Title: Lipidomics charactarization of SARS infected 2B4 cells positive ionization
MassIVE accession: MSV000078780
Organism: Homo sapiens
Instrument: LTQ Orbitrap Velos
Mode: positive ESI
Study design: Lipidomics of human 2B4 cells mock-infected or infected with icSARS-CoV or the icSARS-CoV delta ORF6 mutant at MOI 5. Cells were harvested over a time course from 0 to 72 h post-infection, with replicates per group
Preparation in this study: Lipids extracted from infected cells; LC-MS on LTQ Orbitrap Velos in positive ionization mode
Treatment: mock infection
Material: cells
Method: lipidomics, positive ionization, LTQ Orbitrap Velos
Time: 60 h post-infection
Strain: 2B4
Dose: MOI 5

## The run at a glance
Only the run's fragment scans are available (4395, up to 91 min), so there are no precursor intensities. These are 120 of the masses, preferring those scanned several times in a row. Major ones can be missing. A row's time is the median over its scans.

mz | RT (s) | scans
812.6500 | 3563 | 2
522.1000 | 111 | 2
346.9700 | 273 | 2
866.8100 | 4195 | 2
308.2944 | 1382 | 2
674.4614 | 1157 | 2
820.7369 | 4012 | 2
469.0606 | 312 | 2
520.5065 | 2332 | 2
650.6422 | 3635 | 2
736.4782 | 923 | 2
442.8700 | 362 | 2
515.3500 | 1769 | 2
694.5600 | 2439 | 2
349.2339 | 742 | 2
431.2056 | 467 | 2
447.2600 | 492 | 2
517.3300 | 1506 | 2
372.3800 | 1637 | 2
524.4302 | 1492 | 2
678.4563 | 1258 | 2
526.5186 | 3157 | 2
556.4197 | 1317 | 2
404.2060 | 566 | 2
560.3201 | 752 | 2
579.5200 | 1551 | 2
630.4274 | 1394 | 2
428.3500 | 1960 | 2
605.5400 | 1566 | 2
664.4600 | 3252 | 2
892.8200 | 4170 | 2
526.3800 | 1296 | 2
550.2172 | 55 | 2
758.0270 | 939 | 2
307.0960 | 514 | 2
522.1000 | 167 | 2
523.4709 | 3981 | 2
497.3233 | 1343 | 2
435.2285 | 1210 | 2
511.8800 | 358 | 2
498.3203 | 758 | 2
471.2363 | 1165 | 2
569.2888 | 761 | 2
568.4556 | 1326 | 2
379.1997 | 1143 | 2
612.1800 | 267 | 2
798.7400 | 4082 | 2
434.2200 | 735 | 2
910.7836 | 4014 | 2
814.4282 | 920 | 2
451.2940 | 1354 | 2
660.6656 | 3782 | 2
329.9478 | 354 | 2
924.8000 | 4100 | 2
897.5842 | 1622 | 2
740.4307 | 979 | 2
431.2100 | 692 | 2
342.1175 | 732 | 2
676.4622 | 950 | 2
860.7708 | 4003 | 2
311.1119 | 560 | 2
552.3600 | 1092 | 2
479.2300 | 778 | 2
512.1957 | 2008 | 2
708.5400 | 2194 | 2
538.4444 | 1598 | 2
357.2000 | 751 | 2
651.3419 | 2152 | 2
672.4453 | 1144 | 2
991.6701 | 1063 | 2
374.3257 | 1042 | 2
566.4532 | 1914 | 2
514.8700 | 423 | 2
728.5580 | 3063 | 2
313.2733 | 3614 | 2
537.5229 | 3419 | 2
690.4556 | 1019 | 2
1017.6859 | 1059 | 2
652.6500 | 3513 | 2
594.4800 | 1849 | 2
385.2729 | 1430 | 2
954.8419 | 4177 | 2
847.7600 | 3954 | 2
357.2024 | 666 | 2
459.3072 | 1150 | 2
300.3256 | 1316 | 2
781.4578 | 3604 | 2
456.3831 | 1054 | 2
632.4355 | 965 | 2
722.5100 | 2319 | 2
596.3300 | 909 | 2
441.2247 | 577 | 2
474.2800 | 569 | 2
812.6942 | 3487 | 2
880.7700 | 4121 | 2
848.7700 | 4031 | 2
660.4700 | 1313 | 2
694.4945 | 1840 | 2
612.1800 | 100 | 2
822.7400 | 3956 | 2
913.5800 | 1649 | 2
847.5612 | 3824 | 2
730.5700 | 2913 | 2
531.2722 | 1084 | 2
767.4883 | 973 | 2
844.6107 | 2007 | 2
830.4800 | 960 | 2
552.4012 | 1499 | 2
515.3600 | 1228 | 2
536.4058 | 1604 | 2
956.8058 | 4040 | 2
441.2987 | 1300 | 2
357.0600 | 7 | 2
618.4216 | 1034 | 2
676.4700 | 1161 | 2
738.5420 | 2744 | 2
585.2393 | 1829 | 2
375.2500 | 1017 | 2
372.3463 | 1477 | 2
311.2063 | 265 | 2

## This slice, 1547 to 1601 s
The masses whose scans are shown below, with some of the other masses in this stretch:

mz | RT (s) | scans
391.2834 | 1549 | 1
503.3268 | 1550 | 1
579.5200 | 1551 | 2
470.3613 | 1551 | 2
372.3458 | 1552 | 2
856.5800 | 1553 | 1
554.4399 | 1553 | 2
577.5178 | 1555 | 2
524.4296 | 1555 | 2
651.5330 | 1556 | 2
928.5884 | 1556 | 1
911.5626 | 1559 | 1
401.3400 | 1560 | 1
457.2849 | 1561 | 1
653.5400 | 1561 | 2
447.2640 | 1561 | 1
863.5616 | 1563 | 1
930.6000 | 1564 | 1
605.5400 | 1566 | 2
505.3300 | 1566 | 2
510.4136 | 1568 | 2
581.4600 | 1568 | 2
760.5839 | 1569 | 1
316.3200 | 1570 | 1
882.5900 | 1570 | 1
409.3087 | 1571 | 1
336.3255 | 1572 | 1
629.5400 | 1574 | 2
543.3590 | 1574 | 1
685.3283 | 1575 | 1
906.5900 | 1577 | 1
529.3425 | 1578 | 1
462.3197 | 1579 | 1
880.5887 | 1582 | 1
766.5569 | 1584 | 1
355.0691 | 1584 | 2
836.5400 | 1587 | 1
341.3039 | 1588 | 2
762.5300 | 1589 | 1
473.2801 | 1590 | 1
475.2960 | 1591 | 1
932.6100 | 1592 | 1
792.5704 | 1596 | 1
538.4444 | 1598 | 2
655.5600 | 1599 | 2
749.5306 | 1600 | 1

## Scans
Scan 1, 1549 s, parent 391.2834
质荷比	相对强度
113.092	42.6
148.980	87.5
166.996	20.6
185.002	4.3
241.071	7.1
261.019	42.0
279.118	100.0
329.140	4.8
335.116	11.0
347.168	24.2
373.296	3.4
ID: Tentative composition C24H39O4+. This scan alone may not settle the call. Some main peaks are unassigned, so the spectrum may be mixed.

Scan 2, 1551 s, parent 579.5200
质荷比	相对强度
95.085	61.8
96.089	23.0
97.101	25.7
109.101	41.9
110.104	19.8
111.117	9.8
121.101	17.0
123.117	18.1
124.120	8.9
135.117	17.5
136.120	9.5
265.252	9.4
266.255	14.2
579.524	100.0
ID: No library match. No formula scored well. Small ions: 135.117 C10H15+, 123.117 C9H15+, 121.101 C9H13+, 111.117 C8H15+, 109.101 C8H13+, 97.101 C7H13+, 95.085 C7H11+.

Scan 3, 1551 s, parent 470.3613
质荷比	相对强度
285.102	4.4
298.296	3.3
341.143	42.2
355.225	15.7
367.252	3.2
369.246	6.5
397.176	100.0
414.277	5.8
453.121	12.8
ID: The ion is C30H48NO3+. This scan alone may not settle the call. Some main peaks are unassigned, so the spectrum may be mixed.

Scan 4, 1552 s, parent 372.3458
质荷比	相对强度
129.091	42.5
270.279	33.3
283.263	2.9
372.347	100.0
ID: Tentative composition C22H46NO3+. Estimated probability 0.88.
Fragment ions:
  372.347 C22H46NO3+ precursor
  283.263 C18H35O2+ loss of C4H11NO
  270.279 C17H36NO+ loss of C5H10O2
  129.091 C7H13O2+

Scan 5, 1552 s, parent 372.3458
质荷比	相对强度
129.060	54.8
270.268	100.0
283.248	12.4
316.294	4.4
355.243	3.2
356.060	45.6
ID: Tentative composition C22H46NO3+. This scan alone may not settle the call. Some main peaks are unassigned, so the spectrum may be mixed.

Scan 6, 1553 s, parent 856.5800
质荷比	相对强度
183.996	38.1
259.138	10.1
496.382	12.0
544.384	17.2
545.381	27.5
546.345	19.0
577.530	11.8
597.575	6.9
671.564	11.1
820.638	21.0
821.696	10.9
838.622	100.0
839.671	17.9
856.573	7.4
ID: Tentative composition C43H85NO13P+. The selected precursor is its M+2 isotope peak.

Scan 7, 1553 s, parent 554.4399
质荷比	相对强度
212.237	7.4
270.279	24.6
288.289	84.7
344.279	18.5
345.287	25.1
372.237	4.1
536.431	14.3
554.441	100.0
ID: Tentative composition C32H60NO6+. Estimated probability 0.82.
Fragment ions:
  554.441 C32H60NO6+ precursor
  536.431 C32H58NO5+ loss of H2O
  372.237 C19H34NO6+ loss of C13H26
  344.279 C19H38NO4+
  288.289 C17H38NO2+
  270.279 C17H36NO+
  212.237 C14H30N+

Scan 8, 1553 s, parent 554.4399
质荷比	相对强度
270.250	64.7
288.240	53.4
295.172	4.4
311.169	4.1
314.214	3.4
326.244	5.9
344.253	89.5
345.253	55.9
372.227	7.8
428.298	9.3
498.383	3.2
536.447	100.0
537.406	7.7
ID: Tentative composition C32H60NO6+. This scan alone may not settle the call.

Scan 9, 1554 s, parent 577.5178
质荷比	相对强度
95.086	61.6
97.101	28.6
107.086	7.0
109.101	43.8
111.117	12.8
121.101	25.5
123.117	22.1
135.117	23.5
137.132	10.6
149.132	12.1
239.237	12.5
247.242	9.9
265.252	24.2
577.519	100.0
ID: The ion is C37H69O4+. Estimated probability 1.00.
Fragment ions:
  577.519 C37H69O4+ precursor
  265.252 C18H33O+
  247.242 C18H31+
  239.237 C16H31O+
  149.132 C11H17+
  137.132 C10H17+
  135.117 C10H15+
  123.117 C9H15+
  121.101 C9H13+
  111.117 C8H15+
  109.101 C8H13+
  107.086 C8H11+
  97.101 C7H13+
  95.086 C7H11+

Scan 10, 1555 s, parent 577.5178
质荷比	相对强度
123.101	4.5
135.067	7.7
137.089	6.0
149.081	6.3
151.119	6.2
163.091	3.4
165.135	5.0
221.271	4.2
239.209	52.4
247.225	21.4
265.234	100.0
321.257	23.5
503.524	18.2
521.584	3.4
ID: The ion is C37H69O4+. This scan alone may not settle the call. Some main peaks are unassigned, so the spectrum may be mixed.

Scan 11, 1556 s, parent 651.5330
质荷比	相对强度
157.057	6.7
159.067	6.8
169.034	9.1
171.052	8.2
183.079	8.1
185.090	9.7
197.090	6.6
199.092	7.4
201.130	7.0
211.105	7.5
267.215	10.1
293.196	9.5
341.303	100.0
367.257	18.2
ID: C43H71O4+; most likely C43H72O5 as [M+H-H2O]+. No structure assigned. This scan alone may not settle the call. Estimated probability 0.88.
Fragment ions:
  341.303 C21H41O3+
  183.079 C13H11O+

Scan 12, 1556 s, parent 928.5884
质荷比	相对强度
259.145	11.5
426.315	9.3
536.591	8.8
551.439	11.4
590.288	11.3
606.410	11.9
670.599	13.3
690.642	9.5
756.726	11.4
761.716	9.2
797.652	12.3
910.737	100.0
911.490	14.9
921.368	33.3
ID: Tentative composition C49H87NO13P+. Some main peaks are unassigned, so the spectrum may be mixed.

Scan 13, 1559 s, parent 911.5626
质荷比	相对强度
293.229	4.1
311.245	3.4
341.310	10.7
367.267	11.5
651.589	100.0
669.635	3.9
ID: Probably PI 40:6, C49H83O13P, as [M+H]+. This scan alone may not settle the call. Estimated probability 0.75.
Fragment ions:
  367.267 C18H39O7+

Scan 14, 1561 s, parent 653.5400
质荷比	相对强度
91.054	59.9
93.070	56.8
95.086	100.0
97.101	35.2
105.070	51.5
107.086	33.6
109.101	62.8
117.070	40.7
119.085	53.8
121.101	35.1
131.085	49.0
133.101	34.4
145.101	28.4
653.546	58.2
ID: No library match. Formula candidates: C43H74O2P+ 0.08. Small ions: 145.101 C11H13+, 133.101 C10H13+, 131.085 C10H11+, 121.101 C9H13+, 119.085 C9H11+, 117.070 C9H9+, 109.101 C8H13+, 107.086 C8H11+, 105.070 C8H9+, 97.101 C7H13+, 95.086 C7H11+, 93.070 C7H9+, 91.054 C7H7+.

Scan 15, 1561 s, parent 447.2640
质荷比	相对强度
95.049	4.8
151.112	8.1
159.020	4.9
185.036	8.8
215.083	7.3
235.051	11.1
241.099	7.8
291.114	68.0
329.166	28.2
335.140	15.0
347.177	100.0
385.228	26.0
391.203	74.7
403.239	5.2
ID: Tentative composition C26H40O4P+. Estimated probability 0.56.
Fragment ions:
  403.239 C24H36O3P+ loss of C2H4O
  391.203 C22H32O4P+ loss of C4H8
  347.177 C20H28O3P+ loss of C6H12O
  335.140 C18H24O4P+ loss of C8H16
  291.114 C16H20O3P+ loss of C10H20O
  241.099 C12H18O3P+
  235.051 C12H12O3P+
  215.083 C10H16O3P+
  185.036 C8H10O3P+
  159.020 C6H8O3P+
  151.112 C10H15O+
  95.049 C6H7O+

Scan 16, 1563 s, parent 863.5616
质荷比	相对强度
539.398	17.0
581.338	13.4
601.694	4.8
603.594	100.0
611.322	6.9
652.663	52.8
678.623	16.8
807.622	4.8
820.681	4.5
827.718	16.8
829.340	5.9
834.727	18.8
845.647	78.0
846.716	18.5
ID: Tentative composition C45H84O13P+. This scan alone may not settle the call. Some main peaks are unassigned, so the spectrum may be mixed.

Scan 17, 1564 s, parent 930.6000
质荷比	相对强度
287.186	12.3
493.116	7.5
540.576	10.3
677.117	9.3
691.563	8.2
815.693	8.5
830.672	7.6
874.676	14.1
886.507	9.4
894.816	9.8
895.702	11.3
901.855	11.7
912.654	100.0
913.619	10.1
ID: Tentative composition C49H87NO13P+. The selected precursor is its M+2 isotope peak.

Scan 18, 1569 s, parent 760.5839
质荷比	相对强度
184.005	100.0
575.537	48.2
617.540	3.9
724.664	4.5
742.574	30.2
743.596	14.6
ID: The ion is C42H83NO8P+. This scan alone may not settle the call. Some main peaks are unassigned, so the spectrum may be mixed.

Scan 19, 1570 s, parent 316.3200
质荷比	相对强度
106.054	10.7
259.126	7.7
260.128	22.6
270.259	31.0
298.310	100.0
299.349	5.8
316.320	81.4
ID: The ion is C19H42NO2+. Estimated probability 0.94.
Fragment ions:
  316.320 C19H42NO2+ precursor
  298.310 C19H40NO+ loss of H2O

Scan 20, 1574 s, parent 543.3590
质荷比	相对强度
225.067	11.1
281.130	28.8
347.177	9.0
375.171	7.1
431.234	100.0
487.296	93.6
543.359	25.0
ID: C33H52O4P+; most likely C33H51O4P as [M+H]+. No structure assigned. Estimated probability 0.90.
Fragment ions:
  543.359 C33H52O4P+ precursor
  487.296 C29H44O4P+ loss of C4H8
  431.234 C25H36O4P+ loss of C8H16
  375.171 C21H28O4P+ loss of C12H24
  347.177 C20H28O3P+ loss of C13H24O
  281.130 C15H22O3P+
  225.067 C11H14O3P+

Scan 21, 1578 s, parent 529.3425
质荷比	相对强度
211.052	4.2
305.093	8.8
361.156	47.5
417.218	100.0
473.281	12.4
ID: Tentative composition C32H50O4P+. Estimated probability 0.52.
Fragment ions:
  473.281 C28H42O4P+ loss of C4H8
  417.218 C24H34O4P+ loss of C8H16
  361.156 C20H26O4P+ loss of C12H24
  305.093 C16H18O4P+
  211.052 C10H12O3P+

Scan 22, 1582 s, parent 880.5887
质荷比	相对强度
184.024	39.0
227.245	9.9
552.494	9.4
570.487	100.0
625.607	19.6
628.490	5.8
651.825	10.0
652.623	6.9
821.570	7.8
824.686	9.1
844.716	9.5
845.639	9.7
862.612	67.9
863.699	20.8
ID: Tentative composition C45H87NO13P+. Estimated probability 0.56.
Fragment ions:
  652.623 C41H82NO4+
  628.490 C32H71NO8P+
  184.024 C7H6NO5+

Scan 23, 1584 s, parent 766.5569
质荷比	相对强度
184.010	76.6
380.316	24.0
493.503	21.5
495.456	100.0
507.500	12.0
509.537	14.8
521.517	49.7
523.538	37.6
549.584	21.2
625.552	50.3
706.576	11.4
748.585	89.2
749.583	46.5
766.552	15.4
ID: Tentative composition C40H81NO10P+. Estimated probability 0.56.
Fragment ions:
  766.552 C40H81NO10P+ precursor
  380.316 C23H42NO3+

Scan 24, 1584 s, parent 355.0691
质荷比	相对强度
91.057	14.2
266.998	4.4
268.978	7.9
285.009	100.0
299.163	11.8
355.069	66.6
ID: Likely siloxane background ion. Estimated probability 0.95.

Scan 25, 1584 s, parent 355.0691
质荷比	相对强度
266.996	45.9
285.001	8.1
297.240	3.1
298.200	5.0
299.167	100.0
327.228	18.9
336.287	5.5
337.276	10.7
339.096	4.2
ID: Likely siloxane background ion. This scan alone may not settle the call. Estimated probability 0.93.

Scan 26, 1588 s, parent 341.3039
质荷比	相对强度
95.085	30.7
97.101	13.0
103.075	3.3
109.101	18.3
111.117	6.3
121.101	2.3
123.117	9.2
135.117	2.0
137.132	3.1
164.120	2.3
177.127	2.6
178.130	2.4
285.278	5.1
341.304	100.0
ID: Probably MG 18:0, C21H42O4, as [M+H-H2O]+. Estimated probability 0.80.
Fragment ions:
  341.304 C21H41O3+ precursor
  285.278 C18H37O2+ loss of C3H4O
  177.127 C12H17O+
  137.132 C10H17+
  135.117 C10H15+
  123.117 C9H15+
  121.101 C9H13+
  111.117 C8H15+
  109.101 C8H13+
  103.075 C5H11O2+
  97.101 C7H13+
  95.085 C7H11+

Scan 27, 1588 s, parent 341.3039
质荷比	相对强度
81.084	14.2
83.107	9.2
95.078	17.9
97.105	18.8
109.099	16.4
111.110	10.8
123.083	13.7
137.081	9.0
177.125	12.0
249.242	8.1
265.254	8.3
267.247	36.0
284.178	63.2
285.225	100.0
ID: The ion is C21H41O3+. This scan alone may not settle the call. Some main peaks are unassigned, so the spectrum may be mixed.

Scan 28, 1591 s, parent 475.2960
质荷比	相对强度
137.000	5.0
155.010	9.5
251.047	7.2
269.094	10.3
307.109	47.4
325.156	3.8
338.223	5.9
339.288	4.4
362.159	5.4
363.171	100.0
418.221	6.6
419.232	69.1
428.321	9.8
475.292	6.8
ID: C28H44O4P+; most likely C28H43O4P as [M+H]+. No structure assigned. Estimated probability 0.86.
Possible structures for C28H43O4P [M+H]+ (probability):
  0.24 bis(2,4-ditert-butylphenyl) hydrogen phosphate, CC(C)(C)c1ccc(OP(=O)(O)Oc2ccc(C(C)(C)C)cc2C(C)(C)C)c(C(C)(C)C)c1
  0.05 bis(3,5-ditert-butyl-4-hydroxyphenyl)phosphinic acid, CC(C)(C)c1cc(P(=O)(O)c2cc(C(C)(C)C)c(O)c(C(C)(C)C)c2)cc(C(C)(C)C)c1O
  0.04 CC(C)(C)c1cc(-c2cc(C(C)(C)C)cc(C(C)(C)C)c2OP(O)O)c(O)c(C(C)(C)C)c1
  0.03 bis(3,5-ditert-butylphenyl) hydrogen phosphate, CC(C)(C)c1cc(OP(=O)(O)Oc2cc(C(C)(C)C)cc(C(C)(C)C)c2)cc(C(C)(C)C)c1
  0.03 CC(C)(C)c1cc(OPOc2cc(C(C)(C)C)c(O)c(C(C)(C)C)c2)cc(C(C)(C)C)c1O (in silico)
  0.61 not listed
Fragment ions:
  475.292 C28H44O4P+ precursor
  419.232 C24H36O4P+ loss of C4H8
  363.171 C20H28O4P+ loss of C8H16
  307.109 C16H20O4P+ loss of C12H24
  269.094 C13H18O4P+
  251.047 C12H12O4P+
  137.000 C3H6O4P+

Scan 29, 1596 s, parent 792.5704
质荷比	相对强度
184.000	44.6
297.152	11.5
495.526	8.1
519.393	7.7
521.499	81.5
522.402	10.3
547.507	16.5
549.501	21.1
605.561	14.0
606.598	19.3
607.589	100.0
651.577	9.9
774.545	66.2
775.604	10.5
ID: Lipid PS 36:0 (C42H82NO10P, [M+H]+); chains and positions are not fixed. This scan alone may not settle the call. Estimated probability 0.91.
Fragment ions:
  605.561 C36H78O4P+ loss of C6H5NO6
  547.507 C36H67O3+
  297.152 C22H19N+•
  184.000 C3H7NO6P+

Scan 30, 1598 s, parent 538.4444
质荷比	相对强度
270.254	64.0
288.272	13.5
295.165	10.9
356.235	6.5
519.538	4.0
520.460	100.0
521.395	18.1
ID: Tentative composition C32H60NO5+. This scan alone may not settle the call.

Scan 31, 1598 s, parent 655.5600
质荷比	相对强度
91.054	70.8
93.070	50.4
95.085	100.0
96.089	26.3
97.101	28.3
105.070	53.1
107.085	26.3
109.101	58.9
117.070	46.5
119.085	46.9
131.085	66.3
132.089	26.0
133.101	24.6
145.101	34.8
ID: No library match. Formula candidates: C38H75N2O6+ 0.35. Small ions: 145.101 C11H13+, 133.101 C10H13+, 131.085 C10H11+, 119.085 C9H11+, 117.070 C9H9+, 109.101 C8H13+, 107.085 C8H11+, 105.070 C8H9+, 97.101 C7H13+, 95.085 C7H11+, 93.070 C7H9+, 91.054 C7H7+.

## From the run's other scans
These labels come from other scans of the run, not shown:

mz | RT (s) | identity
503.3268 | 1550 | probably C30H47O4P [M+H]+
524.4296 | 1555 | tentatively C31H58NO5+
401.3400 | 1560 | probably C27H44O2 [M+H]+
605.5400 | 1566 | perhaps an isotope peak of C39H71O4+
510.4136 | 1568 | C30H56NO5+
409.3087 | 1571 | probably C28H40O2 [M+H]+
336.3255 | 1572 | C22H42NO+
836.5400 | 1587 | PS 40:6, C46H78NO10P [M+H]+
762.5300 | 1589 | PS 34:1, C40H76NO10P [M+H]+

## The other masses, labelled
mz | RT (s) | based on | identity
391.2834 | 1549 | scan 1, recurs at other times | tentatively C24H39O4+ (the spectrum may be mixed) (perhaps background, or a peak's tail)
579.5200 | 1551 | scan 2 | unlabelled
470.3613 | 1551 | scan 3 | probably C30H48NO3+ (the spectrum may be mixed)
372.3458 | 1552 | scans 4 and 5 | tentatively C22H46NO3+
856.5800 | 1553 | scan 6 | perhaps an isotope peak of C43H85NO13P+
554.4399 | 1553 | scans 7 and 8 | tentatively C32H60NO6+
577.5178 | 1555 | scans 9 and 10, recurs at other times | C37H69O4+ (perhaps background, or a peak's tail)
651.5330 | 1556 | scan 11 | probably C43H72O5 [M+H-H2O]+
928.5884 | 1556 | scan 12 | tentatively C49H87NO13P+ (the spectrum may be mixed)
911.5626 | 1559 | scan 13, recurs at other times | likely PI 40:6, C49H83O13P [M+H]+ (perhaps background, or a peak's tail)
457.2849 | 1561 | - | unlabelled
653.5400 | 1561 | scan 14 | unlabelled
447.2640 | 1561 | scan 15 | tentatively C26H40O4P+
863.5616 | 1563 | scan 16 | tentatively C45H84O13P+ (the spectrum may be mixed)
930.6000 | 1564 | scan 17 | perhaps an isotope peak of C49H87NO13P+
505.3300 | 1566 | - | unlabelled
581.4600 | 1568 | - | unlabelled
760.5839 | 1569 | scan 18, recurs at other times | probably C42H83NO8P+ (the spectrum may be mixed) (perhaps background, or a peak's tail)
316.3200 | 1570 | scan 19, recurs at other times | C19H42NO2+ (perhaps background, or a peak's tail)
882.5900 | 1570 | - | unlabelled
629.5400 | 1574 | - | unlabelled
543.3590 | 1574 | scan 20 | probably C33H51O4P [M+H]+
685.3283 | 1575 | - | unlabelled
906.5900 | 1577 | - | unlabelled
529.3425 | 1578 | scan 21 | tentatively C32H50O4P+
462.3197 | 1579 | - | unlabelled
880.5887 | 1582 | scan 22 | tentatively C45H87NO13P+
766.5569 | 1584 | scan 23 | tentatively C40H81NO10P+
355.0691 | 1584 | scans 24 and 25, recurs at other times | probably a siloxane background ion (perhaps background, or a peak's tail)
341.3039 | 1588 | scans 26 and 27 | likely MG 18:0, C21H42O4 [M+H-H2O]+
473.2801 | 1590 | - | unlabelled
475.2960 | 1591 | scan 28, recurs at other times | probably C28H43O4P [M+H]+ (perhaps background, or a peak's tail)
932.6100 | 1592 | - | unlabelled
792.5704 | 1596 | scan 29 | likely PS 36:0, C42H82NO10P [M+H]+
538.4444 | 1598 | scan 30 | tentatively C32H60NO5+
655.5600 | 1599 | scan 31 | unlabelled
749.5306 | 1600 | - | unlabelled